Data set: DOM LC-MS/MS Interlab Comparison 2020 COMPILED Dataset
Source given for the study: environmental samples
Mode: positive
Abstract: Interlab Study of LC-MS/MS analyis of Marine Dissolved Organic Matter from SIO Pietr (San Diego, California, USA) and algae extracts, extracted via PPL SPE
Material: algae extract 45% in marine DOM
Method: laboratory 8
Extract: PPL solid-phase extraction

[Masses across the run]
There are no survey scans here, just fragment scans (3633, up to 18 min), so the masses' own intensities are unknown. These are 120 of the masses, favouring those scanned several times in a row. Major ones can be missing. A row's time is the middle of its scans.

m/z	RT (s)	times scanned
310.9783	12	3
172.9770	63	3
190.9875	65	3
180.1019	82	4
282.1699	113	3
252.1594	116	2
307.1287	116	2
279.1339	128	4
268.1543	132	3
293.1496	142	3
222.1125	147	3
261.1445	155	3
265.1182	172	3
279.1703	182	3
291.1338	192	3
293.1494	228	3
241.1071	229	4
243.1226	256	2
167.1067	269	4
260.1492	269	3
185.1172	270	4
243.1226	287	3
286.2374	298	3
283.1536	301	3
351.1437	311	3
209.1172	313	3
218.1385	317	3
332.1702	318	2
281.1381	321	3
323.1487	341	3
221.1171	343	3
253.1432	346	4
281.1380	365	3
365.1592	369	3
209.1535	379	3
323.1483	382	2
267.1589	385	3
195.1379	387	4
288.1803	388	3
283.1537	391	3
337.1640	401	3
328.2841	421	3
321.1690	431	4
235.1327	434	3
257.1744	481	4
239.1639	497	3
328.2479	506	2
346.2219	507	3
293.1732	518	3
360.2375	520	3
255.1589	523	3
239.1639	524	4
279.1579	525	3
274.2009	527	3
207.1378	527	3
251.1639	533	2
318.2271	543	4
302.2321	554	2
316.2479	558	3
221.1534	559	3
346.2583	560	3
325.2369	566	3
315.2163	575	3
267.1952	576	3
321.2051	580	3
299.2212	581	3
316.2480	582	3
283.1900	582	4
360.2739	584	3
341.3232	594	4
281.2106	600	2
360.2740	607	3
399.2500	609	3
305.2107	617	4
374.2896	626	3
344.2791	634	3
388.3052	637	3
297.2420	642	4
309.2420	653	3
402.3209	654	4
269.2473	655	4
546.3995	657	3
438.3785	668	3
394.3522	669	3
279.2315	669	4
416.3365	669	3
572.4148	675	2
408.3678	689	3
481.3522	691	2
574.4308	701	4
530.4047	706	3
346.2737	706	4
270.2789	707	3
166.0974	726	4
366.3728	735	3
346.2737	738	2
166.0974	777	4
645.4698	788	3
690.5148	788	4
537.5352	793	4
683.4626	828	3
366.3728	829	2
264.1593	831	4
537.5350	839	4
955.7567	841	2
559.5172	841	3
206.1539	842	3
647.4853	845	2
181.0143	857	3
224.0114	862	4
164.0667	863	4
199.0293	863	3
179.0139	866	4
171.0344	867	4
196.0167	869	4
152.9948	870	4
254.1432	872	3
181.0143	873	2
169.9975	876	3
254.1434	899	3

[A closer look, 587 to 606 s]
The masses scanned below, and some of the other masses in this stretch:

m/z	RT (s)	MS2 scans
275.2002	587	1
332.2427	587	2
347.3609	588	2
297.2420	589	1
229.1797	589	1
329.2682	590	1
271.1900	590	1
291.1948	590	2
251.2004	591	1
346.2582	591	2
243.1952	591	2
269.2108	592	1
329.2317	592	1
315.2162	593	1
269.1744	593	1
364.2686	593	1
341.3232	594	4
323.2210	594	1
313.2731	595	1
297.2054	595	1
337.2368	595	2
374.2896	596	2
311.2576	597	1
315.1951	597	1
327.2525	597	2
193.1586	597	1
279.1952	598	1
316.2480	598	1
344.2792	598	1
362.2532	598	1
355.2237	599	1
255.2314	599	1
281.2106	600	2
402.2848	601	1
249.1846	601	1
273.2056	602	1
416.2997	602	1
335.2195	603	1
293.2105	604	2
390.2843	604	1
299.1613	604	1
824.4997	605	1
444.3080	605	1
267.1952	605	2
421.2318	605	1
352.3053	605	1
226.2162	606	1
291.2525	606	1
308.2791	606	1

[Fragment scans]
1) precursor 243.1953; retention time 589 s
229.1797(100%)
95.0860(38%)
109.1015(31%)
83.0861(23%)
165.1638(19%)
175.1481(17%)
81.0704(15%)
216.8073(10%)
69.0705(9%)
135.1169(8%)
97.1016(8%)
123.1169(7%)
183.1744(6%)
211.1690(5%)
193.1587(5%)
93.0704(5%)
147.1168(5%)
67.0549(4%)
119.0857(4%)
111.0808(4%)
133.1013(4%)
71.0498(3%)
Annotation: Likely formula C14H26O3 ([M+H]+, ion C14H27O3+).
Peak formulas, by exact mass:
  67.0549 C5H7+
  69.0705 C5H9+
  81.0704 C6H9+
  83.0861 C6H11+
  93.0704 C7H9+
  95.0860 C7H11+
  97.1016 C7H13+
  109.1015 C8H13+
  123.1169 C9H15+
  147.1168 C11H15+
  165.1638 C12H21+ (C2H6O3 lost)
  175.1481 C13H19+
  183.1744 C12H23O+ (C2H4O2 lost)
  193.1587 C13H21O+
  211.1690 C13H23O2+ (CH4O lost)
  229.1797 C13H25O3+ (CH2 lost)
Candidates for C14H26O3 [M+H]+, with the chance of each:
  methyl 11-oxotridecanoate, CCC(=O)CCCCCCCCCC(=O)OC 14%
  other 86%

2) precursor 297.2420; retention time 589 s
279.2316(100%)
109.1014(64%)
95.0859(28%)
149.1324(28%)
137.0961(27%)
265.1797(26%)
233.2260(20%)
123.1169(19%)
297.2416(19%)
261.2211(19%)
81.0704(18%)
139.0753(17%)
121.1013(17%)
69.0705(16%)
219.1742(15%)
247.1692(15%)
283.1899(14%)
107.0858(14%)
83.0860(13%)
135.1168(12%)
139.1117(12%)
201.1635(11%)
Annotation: Composition C18H33O3+; not identified further.
Peak formulas, by exact mass:
  69.0705 C5H9+
  81.0704 C6H9+
  83.0860 C6H11+
  95.0859 C7H11+
  107.0858 C8H11+
  109.1014 C8H13+
  121.1013 C9H13+
  123.1169 C9H15+
  135.1168 C10H15+
  137.0961 C9H13O+
  139.0753 C8H11O2+
  139.1117 C9H15O+
  149.1324 C11H17+
  201.1635 C15H21+
  219.1742 C15H23O+
  233.2260 C17H29+ (CH2O2 + H2O lost)
  261.2211 C18H29O+ (2 H2O lost)
  279.2316 C18H31O2+ (H2O lost)
  297.2416 precursor

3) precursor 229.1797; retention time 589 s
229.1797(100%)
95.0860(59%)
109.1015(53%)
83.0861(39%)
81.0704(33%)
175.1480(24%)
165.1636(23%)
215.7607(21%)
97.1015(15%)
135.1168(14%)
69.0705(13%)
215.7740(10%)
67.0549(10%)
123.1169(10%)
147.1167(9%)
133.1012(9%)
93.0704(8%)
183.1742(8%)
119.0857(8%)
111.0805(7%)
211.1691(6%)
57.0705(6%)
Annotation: Composition C13H25O3+; not identified further.
Peak formulas, by exact mass:
  57.0705 C4H9+
  67.0549 C5H7+
  69.0705 C5H9+
  81.0704 C6H9+
  83.0861 C6H11+
  93.0704 C7H9+
  95.0860 C7H11+
  97.1015 C7H13+
  109.1015 C8H13+
  111.0805 C7H11O+
  119.0857 C9H11+
  123.1169 C9H15+
  133.1012 C10H13+
  135.1168 C10H15+
  147.1167 C11H15+
  165.1636 C12H21+ (CH2O2 + H2O lost)
  175.1480 C13H19+ (3 H2O lost)
  183.1742 C12H23O+ (CH2O2 lost)
  211.1691 C13H23O2+ (H2O lost)
  229.1797 precursor

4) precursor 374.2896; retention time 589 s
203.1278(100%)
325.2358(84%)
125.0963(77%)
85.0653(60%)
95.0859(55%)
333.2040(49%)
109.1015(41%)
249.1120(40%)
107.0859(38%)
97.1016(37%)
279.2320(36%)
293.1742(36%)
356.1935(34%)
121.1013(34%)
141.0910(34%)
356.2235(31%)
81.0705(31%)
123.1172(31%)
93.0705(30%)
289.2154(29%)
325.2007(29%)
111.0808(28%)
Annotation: Likely formula C20H36O5 ([M+NH4]+, ion C20H40NO5+).
Peak formulas, by exact mass:
  81.0705 C6H9+
  85.0653 C5H9O+
  93.0705 C7H9+
  95.0859 C7H11+
  97.1016 C7H13+
  107.0859 C8H11+
  109.1015 C8H13+
  111.0808 C7H11O+
  121.1013 C9H13+
  123.1172 C9H15+
  125.0963 C8H13O+
  141.0910 C8H13O2+
  203.1278 C10H19O4+
  279.2320 C18H31O2+
Candidates for C20H36O5 [M+NH4]+, with the chance of each:
  10-decanoyloxy-10-oxodecanoic acid, CCCCCCCCCC(=O)OC(=O)CCCCCCCCC(=O)O 17%
  other 83%

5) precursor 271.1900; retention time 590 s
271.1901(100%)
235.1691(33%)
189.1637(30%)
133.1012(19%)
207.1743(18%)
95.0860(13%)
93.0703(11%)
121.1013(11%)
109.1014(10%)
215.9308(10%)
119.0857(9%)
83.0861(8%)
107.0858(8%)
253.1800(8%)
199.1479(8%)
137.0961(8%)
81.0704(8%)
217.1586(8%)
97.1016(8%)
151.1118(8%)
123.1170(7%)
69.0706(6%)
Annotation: Composition C15H27O4+; not identified further. Likely class: Fatty Acyls.
Peak formulas, by exact mass:
  69.0706 C5H9+
  81.0704 C6H9+
  83.0861 C6H11+
  93.0703 C7H9+
  95.0860 C7H11+
  97.1016 C7H13+
  107.0858 C8H11+
  109.1014 C8H13+
  119.0857 C9H11+
  121.1013 C9H13+
  123.1170 C9H15+
  133.1012 C10H13+
  137.0961 C9H13O+
  151.1118 C10H15O+
  189.1637 C14H21+
  199.1479 C15H19+
  207.1743 C14H23O+ (CH2O2 + H2O lost)
  217.1586 C15H21O+ (3 H2O lost)
  235.1691 C15H23O2+ (2 H2O lost)
  253.1800 C15H25O3+ (H2O lost)
  271.1901 precursor

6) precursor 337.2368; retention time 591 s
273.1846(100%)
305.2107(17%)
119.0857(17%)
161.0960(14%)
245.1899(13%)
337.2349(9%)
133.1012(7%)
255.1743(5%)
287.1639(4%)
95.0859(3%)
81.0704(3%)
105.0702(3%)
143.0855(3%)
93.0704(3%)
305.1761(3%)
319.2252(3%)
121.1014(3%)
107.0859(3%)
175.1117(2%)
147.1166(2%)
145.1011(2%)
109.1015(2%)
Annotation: Composition C20H33O4+; not identified further.
Peak formulas, by exact mass:
  119.0857 C9H11+
  133.1012 C10H13+
  161.0960 C11H13O+
  245.1899 C17H25O+ (C3H8O3 lost)
  255.1743 C18H23O+
  273.1846 C18H25O2+
  305.2107 C19H29O3+ (CH4O lost)
  337.2349 precursor

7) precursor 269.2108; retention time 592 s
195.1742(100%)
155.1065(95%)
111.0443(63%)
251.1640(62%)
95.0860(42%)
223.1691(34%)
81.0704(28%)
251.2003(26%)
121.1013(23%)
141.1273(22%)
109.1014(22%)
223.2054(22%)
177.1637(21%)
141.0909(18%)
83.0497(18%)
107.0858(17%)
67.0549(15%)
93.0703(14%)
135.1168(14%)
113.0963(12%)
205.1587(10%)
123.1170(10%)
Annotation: Composition C16H29O3+; not identified further.
Peak formulas, by exact mass:
  67.0549 C5H7+
  81.0704 C6H9+
  83.0497 C5H7O+
  93.0703 C7H9+
  95.0860 C7H11+
  107.0858 C8H11+
  109.1014 C8H13+
  111.0443 C6H7O2+
  113.0963 C7H13O+
  121.1013 C9H13+
  123.1170 C9H15+
  135.1168 C10H15+
  141.0909 C8H13O2+
  141.1273 C9H17O+
  155.1065 C9H15O2+
  177.1637 C13H21+ (C3H8O3 lost)
  195.1742 C13H23O+ (C3H6O2 lost)
  205.1587 C14H21O+
  223.1691 C14H23O2+ (C2H6O lost)
  223.2054 C15H27O+ (CH2O2 lost)
  251.2003 C16H27O2+ (H2O lost)

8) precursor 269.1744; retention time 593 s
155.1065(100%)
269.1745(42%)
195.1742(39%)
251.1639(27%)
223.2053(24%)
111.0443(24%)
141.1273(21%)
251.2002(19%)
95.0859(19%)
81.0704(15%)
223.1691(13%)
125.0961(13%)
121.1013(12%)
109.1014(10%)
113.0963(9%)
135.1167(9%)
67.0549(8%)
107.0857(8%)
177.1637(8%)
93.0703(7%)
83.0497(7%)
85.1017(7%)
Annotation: Composition C15H25O4+; not identified further.
Peak formulas, by exact mass:
  67.0549 C5H7+
  81.0704 C6H9+
  83.0497 C5H7O+
  85.1017 C6H13+
  93.0703 C7H9+
  95.0859 C7H11+
  107.0857 C8H11+
  109.1014 C8H13+
  111.0443 C6H7O2+
  113.0963 C7H13O+
  121.1013 C9H13+
  125.0961 C8H13O+
  135.1167 C10H15+
  141.1273 C9H17O+
  155.1065 C9H15O2+
  177.1637 C13H21+ (C2H4O4 lost)
  195.1742 C13H23O+ (C2H2O3 lost)
  223.1691 C14H23O2+ (CH2O2 lost)
  251.1639 C15H23O3+ (H2O lost)
  269.1745 precursor

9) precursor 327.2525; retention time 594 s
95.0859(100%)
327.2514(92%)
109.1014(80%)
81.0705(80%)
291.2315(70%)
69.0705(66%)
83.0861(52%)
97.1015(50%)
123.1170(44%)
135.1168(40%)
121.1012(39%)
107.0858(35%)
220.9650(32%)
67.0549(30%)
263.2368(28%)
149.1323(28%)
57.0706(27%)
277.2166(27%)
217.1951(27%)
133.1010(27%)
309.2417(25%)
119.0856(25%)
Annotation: Tentative: Neodihydroprotolichesterinic acid (C19H34O4, [M+H]+), CC1C(=O)OC(CCCCCCCCCC(C)(C)C)C1C(=O)O, or a close isomer. Ambiguous: Nephromopsic acid (CCCCCCCCCCCCCC1OC(=O)C(C)C1C(=O)O) fits too.
Peak formulas, by exact mass:
  57.0706 C4H9+
  67.0549 C5H7+
  69.0705 C5H9+
  81.0705 C6H9+
  83.0861 C6H11+
  95.0859 C7H11+
  97.1015 C7H13+
  107.0858 C8H11+
  109.1014 C8H13+
  119.0856 C9H11+
  121.1012 C9H13+
  123.1170 C9H15+
  133.1010 C10H13+
  135.1168 C10H15+
  217.1951 C16H25+
  263.2368 C18H31O+ (CH2O2 + H2O lost)
  291.2315 C19H31O2+ (2 H2O lost)
  309.2417 C19H33O3+ (H2O lost)
  327.2514 precursor

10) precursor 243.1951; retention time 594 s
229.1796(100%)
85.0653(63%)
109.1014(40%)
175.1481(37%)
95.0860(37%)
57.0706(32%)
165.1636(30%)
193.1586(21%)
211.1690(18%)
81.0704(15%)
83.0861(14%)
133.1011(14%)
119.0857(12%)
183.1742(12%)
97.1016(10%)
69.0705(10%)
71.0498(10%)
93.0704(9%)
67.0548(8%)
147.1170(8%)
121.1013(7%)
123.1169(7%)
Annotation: Composition C14H27O3+; not identified further.
Peak formulas, by exact mass:
  57.0706 C4H9+
  67.0548 C5H7+
  69.0705 C5H9+
  71.0498 C4H7O+
  81.0704 C6H9+
  83.0861 C6H11+
  85.0653 C5H9O+
  93.0704 C7H9+
  95.0860 C7H11+
  97.1016 C7H13+
  109.1014 C8H13+
  119.0857 C9H11+
  121.1013 C9H13+
  123.1169 C9H15+
  133.1011 C10H13+
  147.1170 C11H15+
  165.1636 C12H21+ (C2H6O3 lost)
  175.1481 C13H19+
  183.1742 C12H23O+ (C2H4O2 lost)
  193.1586 C13H21O+
  211.1690 C13H23O2+ (CH4O lost)
  229.1796 C13H25O3+ (CH2 lost)

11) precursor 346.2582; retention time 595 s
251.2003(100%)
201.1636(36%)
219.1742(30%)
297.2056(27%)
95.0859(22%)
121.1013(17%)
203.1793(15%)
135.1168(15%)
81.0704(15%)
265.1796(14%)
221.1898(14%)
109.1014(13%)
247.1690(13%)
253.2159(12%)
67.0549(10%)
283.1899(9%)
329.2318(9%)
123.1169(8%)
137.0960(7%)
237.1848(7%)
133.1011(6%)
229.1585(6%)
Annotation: Composition C18H36NO5+; not identified further.
Peak formulas, by exact mass:
  67.0549 C5H7+
  81.0704 C6H9+
  95.0859 C7H11+
  109.1014 C8H13+
  121.1013 C9H13+
  123.1169 C9H15+
  133.1011 C10H13+
  135.1168 C10H15+
  137.0960 C9H13O+
  201.1636 C15H21+
  203.1793 C15H23+
  219.1742 C15H23O+
  221.1898 C15H25O+
  229.1585 C16H21O+
  237.1848 C15H25O2+
  247.1690 C16H23O2+
  251.2003 C16H27O2+
  253.2159 C16H29O2+ (C2H7NO3 lost)
  265.1796 C16H25O3+
  283.1899 C16H27O4+
  297.2056 C17H29O4+
  329.2318 C18H33O5+ (NH3 lost)

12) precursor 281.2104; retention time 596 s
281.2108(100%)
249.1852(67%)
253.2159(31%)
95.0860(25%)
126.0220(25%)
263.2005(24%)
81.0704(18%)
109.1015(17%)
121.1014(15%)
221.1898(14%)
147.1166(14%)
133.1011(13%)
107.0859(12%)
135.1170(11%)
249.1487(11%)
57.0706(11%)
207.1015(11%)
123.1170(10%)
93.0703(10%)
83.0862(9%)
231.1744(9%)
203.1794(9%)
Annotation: Composition C17H29O3+; not identified further.
Peak formulas, by exact mass:
  57.0706 C4H9+
  81.0704 C6H9+
  83.0862 C6H11+
  93.0703 C7H9+
  95.0860 C7H11+
  107.0859 C8H11+
  109.1015 C8H13+
  121.1014 C9H13+
  123.1170 C9H15+
  133.1011 C10H13+
  135.1170 C10H15+
  147.1166 C11H15+
  203.1794 C15H23+ (C2H6O3 lost)
  221.1898 C15H25O+ (C2H4O2 lost)
  231.1744 C16H23O+
  249.1852 C16H25O2+ (CH4O lost)
  253.2159 C16H29O2+ (CO lost)
  263.2005 C17H27O2+ (H2O lost)
  281.2108 precursor

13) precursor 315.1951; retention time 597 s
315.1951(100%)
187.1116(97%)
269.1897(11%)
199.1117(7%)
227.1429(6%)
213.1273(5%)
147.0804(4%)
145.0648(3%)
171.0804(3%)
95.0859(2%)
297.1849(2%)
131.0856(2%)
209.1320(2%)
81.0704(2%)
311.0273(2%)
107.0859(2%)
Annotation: [M+H]+ of 1,4a-dimethyl-9-oxo-7-propan-2-yl-3,4,10,10a-tetrahydro-2H-phenanthrene-1-carboxylic acid (C20H26O3); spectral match. CC(C)c1ccc2c(c1)C(=O)CC1C(C)(C(=O)O)CCCC21C. Class: Prenol lipids.
Peak formulas, by exact mass:
  131.0856 C10H11+
  145.0648 C10H9O+
  147.0804 C10H11O+
  171.0804 C12H11O+
  187.1116 C13H15O+
  199.1117 C14H15O+
  209.1320 C16H17+
  213.1273 C15H17O+
  227.1429 C16H19O+ (C4H8O2 lost)
  269.1897 C19H25O+ (CH2O2 lost)
  315.1951 precursor

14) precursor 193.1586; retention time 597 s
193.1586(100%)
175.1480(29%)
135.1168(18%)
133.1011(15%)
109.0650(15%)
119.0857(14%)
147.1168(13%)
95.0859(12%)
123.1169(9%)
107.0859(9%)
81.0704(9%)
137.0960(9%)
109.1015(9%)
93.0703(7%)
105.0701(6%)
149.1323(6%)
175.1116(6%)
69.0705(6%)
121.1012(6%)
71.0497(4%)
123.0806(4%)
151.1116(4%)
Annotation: Composition C13H21O+; not identified further.
Peak formulas, by exact mass:
  69.0705 C5H9+
  71.0497 C4H7O+
  81.0704 C6H9+
  93.0703 C7H9+
  95.0859 C7H11+ (C6H10O lost)
  105.0701 C8H9+ (C5H12O lost)
  107.0859 C8H11+ (C5H10O lost)
  109.0650 C7H9O+ (C6H12 lost)
  109.1015 C8H13+ (C5H8O lost)
  119.0857 C9H11+ (C4H10O lost)
  121.1012 C9H13+ (C4H8O lost)
  123.0806 C8H11O+ (C5H10 lost)
  123.1169 C9H15+ (C4H6O lost)
  133.1011 C10H13+ (C3H8O lost)
  135.1168 C10H15+ (C3H6O lost)
  137.0960 C9H13O+ (C4H8 lost)
  147.1168 C11H15+ (C2H6O lost)
  149.1323 C11H17+ (C2H4O lost)
  151.1116 C10H15O+ (C3H6 lost)
  175.1480 C13H19+ (H2O lost)
  193.1586 precursor

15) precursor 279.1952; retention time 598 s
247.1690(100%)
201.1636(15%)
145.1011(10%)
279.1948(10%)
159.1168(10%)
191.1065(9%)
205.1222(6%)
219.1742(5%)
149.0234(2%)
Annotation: Composition C17H27O3+; not identified further.
Peak formulas, by exact mass:
  145.1011 C11H13+
  159.1168 C12H15+
  191.1065 C12H15O2+ (C5H12O lost)
  201.1636 C15H21+ (C2H6O3 lost)
  205.1222 C13H17O2+ (C4H10O lost)
  219.1742 C15H23O+ (C2H4O2 lost)
  247.1690 C16H23O2+ (CH4O lost)
  279.1948 precursor

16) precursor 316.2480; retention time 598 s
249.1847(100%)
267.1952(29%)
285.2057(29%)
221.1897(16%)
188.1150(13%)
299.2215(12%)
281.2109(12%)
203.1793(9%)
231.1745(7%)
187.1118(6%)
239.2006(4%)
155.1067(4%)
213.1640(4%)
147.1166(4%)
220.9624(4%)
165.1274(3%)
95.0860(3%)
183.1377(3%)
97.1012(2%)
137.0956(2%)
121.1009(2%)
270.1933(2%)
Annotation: Composition C17H34NO4+; not identified further.
Peak formulas, by exact mass:
  203.1793 C15H23+
  221.1897 C15H25O+
  231.1745 C16H23O+
  249.1847 C16H25O2+
  267.1952 C16H27O3+
  281.2109 C17H29O3+ (H2O + NH3 lost)
  285.2057 C16H29O4+ (CH5N lost)
  299.2215 C17H31O4+ (NH3 lost)

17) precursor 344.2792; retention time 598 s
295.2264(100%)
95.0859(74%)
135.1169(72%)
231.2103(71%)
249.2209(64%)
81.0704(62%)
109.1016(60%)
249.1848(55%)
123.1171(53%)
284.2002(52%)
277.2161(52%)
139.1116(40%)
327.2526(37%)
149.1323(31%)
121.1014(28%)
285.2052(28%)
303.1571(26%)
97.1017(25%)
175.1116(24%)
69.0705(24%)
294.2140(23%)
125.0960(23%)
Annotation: Appears at about the same time as scan 9, and the two masses fit one molecule, C19H34O4, as [M+H]+ there and [M+NH4]+ here. So this ion is probably C19H38NO4+.
Peak formulas, by exact mass:
  69.0705 C5H9+
  81.0704 C6H9+
  95.0859 C7H11+
  97.1017 C7H13+
  109.1016 C8H13+
  121.1014 C9H13+
  123.1171 C9H15+
  125.0960 C8H13O+
  135.1169 C10H15+
  139.1116 C9H15O+
  149.1323 C11H17+
  175.1116 C12H15O+
  231.2103 C17H27+
  249.1848 C16H25O2+
  249.2209 C17H29O+
  277.2161 C18H29O2+
  295.2264 C18H31O3+
  327.2526 C19H35O4+ (NH3 lost)

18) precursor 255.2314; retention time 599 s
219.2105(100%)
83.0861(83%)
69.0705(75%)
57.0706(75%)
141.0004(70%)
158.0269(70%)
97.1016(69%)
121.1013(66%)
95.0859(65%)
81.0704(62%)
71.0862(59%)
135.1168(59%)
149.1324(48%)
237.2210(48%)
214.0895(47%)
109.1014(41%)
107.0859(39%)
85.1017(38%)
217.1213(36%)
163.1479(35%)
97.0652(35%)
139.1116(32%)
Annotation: Composition C16H31O2+; not identified further. Likely class: Fatty Acyls.
Peak formulas, by exact mass:
  57.0706 C4H9+
  69.0705 C5H9+
  71.0862 C5H11+
  81.0704 C6H9+
  83.0861 C6H11+
  85.1017 C6H13+
  95.0859 C7H11+
  97.0652 C6H9O+
  97.1016 C7H13+
  107.0859 C8H11+
  109.1014 C8H13+
  121.1013 C9H13+
  135.1168 C10H15+
  139.1116 C9H15O+
  219.2105 C16H27+ (2 H2O lost)
  237.2210 C16H29O+ (H2O lost)

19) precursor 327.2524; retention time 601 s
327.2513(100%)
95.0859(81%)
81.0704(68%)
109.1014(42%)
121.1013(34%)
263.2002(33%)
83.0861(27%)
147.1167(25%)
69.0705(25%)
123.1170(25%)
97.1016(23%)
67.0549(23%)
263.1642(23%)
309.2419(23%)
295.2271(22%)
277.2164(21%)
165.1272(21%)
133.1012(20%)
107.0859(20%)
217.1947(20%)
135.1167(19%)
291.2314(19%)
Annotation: Tentative: Neodihydroprotolichesterinic acid (C19H34O4, [M+H]+), CC(C)(C)CCCCCCCCCC1OC(=O)C(C)C1C(=O)O, or a close isomer. Could also be Nephromopsic acid (CCCCCCCCCCCCCC1OC(=O)C(C)C1C(=O)O).
Peak formulas, by exact mass:
  67.0549 C5H7+
  69.0705 C5H9+
  81.0704 C6H9+
  83.0861 C6H11+
  95.0859 C7H11+
  97.1016 C7H13+
  107.0859 C8H11+
  109.1014 C8H13+
  121.1013 C9H13+
  123.1170 C9H15+
  133.1012 C10H13+
  135.1167 C10H15+
  147.1167 C11H15+
  217.1947 C16H25+
  291.2314 C19H31O2+ (2 H2O lost)
  309.2419 C19H33O3+ (H2O lost)
  327.2513 precursor

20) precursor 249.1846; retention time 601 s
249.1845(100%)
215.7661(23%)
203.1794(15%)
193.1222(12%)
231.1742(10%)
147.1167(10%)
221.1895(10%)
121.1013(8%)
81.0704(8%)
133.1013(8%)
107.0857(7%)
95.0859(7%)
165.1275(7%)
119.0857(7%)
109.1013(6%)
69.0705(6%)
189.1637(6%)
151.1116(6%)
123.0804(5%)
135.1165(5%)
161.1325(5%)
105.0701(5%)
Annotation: Composition C16H25O2+; not identified further.
Peak formulas, by exact mass:
  69.0705 C5H9+
  81.0704 C6H9+
  95.0859 C7H11+
  105.0701 C8H9+
  107.0857 C8H11+
  109.1013 C8H13+
  119.0857 C9H11+
  121.1013 C9H13+
  123.0804 C8H11O+
  133.1013 C10H13+
  135.1165 C10H15+
  147.1167 C11H15+
  151.1116 C10H15O+ (C6H10O lost)
  161.1325 C12H17+ (C4H8O2 lost)
  165.1275 C11H17O+ (C5H8O lost)
  189.1637 C14H21+ (C2H4O2 lost)
  193.1222 C12H17O2+ (C4H8 lost)
  203.1794 C15H23+ (CH2O2 lost)
  221.1895 C15H25O+ (CO lost)
  231.1742 C16H23O+ (H2O lost)
  249.1845 precursor

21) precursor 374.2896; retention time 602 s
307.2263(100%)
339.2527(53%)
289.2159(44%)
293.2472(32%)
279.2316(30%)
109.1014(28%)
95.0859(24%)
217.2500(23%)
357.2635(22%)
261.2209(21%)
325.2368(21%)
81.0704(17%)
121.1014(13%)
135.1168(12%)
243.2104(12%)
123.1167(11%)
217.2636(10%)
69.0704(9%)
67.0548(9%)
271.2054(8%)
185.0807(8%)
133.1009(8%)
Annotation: Composition C20H40NO5+; not identified further.
Peak formulas, by exact mass:
  67.0548 C5H7+
  69.0704 C5H9+
  81.0704 C6H9+
  95.0859 C7H11+
  109.1014 C8H13+
  121.1014 C9H13+
  123.1167 C9H15+
  133.1009 C10H13+
  135.1168 C10H15+
  185.0807 C9H13O4+
  243.2104 C18H27+
  261.2209 C18H29O+
  271.2054 C19H27O+
  279.2316 C18H31O2+
  289.2159 C19H29O2+
  293.2472 C19H33O2+
  307.2263 C19H31O3+
  325.2368 C19H33O4+
  339.2527 C20H35O4+ (H2O + NH3 lost)
  357.2635 C20H37O5+ (NH3 lost)

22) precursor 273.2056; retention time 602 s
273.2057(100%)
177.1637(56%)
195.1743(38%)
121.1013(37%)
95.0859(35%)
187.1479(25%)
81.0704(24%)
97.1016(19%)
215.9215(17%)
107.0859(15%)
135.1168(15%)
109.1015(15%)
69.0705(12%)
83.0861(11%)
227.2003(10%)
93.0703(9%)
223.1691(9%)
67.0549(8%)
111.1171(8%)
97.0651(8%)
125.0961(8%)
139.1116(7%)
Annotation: Likely formula C15H28O4 ([M+H]+, ion C15H29O4+). Likely class: Fatty Acyls.
Peak formulas, by exact mass:
  67.0549 C5H7+
  69.0705 C5H9+
  81.0704 C6H9+
  83.0861 C6H11+
  93.0703 C7H9+
  95.0859 C7H11+
  97.0651 C6H9O+
  97.1016 C7H13+
  107.0859 C8H11+
  109.1015 C8H13+
  111.1171 C8H15+
  121.1013 C9H13+
  125.0961 C8H13O+
  135.1168 C10H15+
  139.1116 C9H15O+
  177.1637 C13H21+
  187.1479 C14H19+
  195.1743 C13H23O+ (C2H6O3 lost)
  223.1691 C14H23O2+
  227.2003 C14H27O2+ (CH2O2 lost)
  273.2057 precursor
Candidates for C15H28O4 [M+H]+, with the chance of each:
  14-methoxy-14-oxotetradecanoic acid, COC(=O)CCCCCCCCCCCCC(=O)O 43%
  Pentadecanedioic acid, O=C(O)CCCCCCCCCCCCCC(=O)O 6%
  other 51%

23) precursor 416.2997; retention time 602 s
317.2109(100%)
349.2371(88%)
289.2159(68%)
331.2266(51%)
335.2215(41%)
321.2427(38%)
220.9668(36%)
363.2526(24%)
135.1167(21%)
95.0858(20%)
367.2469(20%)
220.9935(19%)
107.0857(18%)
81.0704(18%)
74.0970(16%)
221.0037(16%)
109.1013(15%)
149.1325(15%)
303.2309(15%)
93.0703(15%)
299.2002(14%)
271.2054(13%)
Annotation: Likely formula C22H38O6 ([M+NH4]+, ion C22H42NO6+).
Peak formulas, by exact mass:
  81.0704 C6H9+
  93.0703 C7H9+
  95.0858 C7H11+
  107.0857 C8H11+
  109.1013 C8H13+
  135.1167 C10H15+
  149.1325 C11H17+
  271.2054 C19H27O+
  289.2159 C19H29O2+
  299.2002 C20H27O2+
  317.2109 C20H29O3+
  321.2427 C20H33O3+
  331.2266 C21H31O3+
  335.2215 C20H31O4+
  349.2371 C21H33O4+
  363.2526 C22H35O4+ (2 H2O + NH3 lost)

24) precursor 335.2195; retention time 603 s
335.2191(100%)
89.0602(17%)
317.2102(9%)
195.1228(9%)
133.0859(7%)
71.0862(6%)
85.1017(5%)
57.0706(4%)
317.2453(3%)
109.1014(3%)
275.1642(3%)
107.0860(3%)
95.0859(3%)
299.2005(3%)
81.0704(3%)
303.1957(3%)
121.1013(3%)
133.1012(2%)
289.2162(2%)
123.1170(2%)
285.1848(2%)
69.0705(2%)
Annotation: Composition C18H32NaO4+; not identified further. Another ion of the same compound would help confirm this.
Peak formulas, by exact mass:
  57.0706 C4H9+
  69.0705 C5H9+
  71.0862 C5H11+
  81.0704 C6H9+
  85.1017 C6H13+
  95.0859 C7H11+
  107.0860 C8H11+
  109.1014 C8H13+
  121.1013 C9H13+
  123.1170 C9H15+
  133.1012 C10H13+
  317.2102 C18H30NaO3+ (H2O lost)
  335.2191 precursor

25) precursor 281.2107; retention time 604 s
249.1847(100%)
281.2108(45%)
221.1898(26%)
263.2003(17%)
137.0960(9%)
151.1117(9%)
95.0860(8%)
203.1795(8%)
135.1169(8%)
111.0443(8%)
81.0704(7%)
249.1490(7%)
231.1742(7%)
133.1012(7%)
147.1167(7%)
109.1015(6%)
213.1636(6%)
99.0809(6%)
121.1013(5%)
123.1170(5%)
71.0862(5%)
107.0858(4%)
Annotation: Composition C17H29O3+; not identified further.
Peak formulas, by exact mass:
  71.0862 C5H11+
  81.0704 C6H9+
  95.0860 C7H11+
  99.0809 C6H11O+
  107.0858 C8H11+
  109.1015 C8H13+
  111.0443 C6H7O2+
  121.1013 C9H13+
  123.1170 C9H15+
  133.1012 C10H13+
  135.1169 C10H15+
  137.0960 C9H13O+
  147.1167 C11H15+
  151.1117 C10H15O+
  203.1795 C15H23+ (C2H6O3 lost)
  213.1636 C16H21+
  221.1898 C15H25O+ (C2H4O2 lost)
  231.1742 C16H23O+
  249.1847 C16H25O2+ (CH4O lost)
  263.2003 C17H27O2+ (H2O lost)
  281.2108 precursor

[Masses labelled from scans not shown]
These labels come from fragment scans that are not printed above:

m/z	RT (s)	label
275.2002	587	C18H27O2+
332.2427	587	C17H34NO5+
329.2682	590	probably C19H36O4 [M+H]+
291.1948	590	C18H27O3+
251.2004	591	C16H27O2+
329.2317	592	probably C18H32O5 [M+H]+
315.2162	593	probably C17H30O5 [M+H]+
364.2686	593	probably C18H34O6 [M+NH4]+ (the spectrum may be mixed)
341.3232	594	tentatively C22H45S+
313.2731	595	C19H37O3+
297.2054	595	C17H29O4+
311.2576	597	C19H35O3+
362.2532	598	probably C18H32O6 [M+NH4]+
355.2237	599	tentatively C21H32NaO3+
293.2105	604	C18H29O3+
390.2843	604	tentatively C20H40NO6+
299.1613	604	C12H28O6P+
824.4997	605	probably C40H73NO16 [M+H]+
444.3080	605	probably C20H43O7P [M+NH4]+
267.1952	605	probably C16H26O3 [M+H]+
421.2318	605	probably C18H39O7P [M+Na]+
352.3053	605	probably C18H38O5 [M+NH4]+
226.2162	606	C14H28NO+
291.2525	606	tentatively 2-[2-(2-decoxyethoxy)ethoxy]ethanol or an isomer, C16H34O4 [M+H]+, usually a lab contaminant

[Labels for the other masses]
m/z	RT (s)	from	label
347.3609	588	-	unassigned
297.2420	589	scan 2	C18H33O3+
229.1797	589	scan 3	C13H25O3+
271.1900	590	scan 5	C15H27O4+
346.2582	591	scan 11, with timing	probably [M+NH4]+ of the molecule that gives 329.2317 (C18H32O5)
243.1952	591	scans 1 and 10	probably C14H26O3 [M+H]+
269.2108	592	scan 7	C16H29O3+
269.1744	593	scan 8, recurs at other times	C15H25O4+ (perhaps background, or a peak's tail)
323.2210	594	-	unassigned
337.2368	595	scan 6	C20H33O4+
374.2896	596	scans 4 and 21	probably C20H36O5 [M+NH4]+
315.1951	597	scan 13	putatively 1,4a-dimethyl-9-oxo-7-propan-2-yl-3,4,10,10a-tetrahydro-2H-phenanthrene-1-carboxylic acid, C20H26O3 [M+H]+
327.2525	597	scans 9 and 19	tentatively Neodihydroprotolichesterinic acid or an isomer, C19H34O4 [M+H]+
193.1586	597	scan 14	C13H21O+
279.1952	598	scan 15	C17H27O3+
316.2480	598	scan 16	C17H34NO4+
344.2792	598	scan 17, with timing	probably [M+NH4]+ of the molecule that gives 327.2525 (tentatively Neodihydroprotolichesterinic acid or an isomer)
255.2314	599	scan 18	C16H31O2+
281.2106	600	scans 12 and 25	C17H29O3+
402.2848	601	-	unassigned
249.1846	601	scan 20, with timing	probably [M+H-H2O]+ of the molecule that gives 267.1952 (C16H26O3)
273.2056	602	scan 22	probably C15H28O4 [M+H]+
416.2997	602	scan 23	probably C22H38O6 [M+NH4]+
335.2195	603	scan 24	probably C18H32NaO4+
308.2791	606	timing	probably [M+NH4]+ of the molecule that gives 291.2525 (tentatively 2-[2-(2-decoxyethoxy)ethoxy]ethanol or an isomer), usually a lab contaminant

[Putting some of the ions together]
- At 592 s, 2 masses probably come from one molecule, C18H32O5: 329.2317 [M+H]+ and 346.2582 [M+NH4]+.
- At 597 s, 2 masses probably come from one molecule, tentatively Neodihydroprotolichesterinic acid or an isomer (C19H34O4): 327.2525 [M+H]+ and 344.2792 [M+NH4]+.
- At 605 s, 2 masses probably come from one molecule, C16H26O3: 267.1952 [M+H]+ and 249.1846 [M+H-H2O]+.
- At 606 s, 2 masses probably come from one molecule, tentatively 2-[2-(2-decoxyethoxy)ethoxy]ethanol or an isomer (C16H34O4), usually a lab contaminant: 291.2525 [M+H]+ and 308.2791 [M+NH4]+.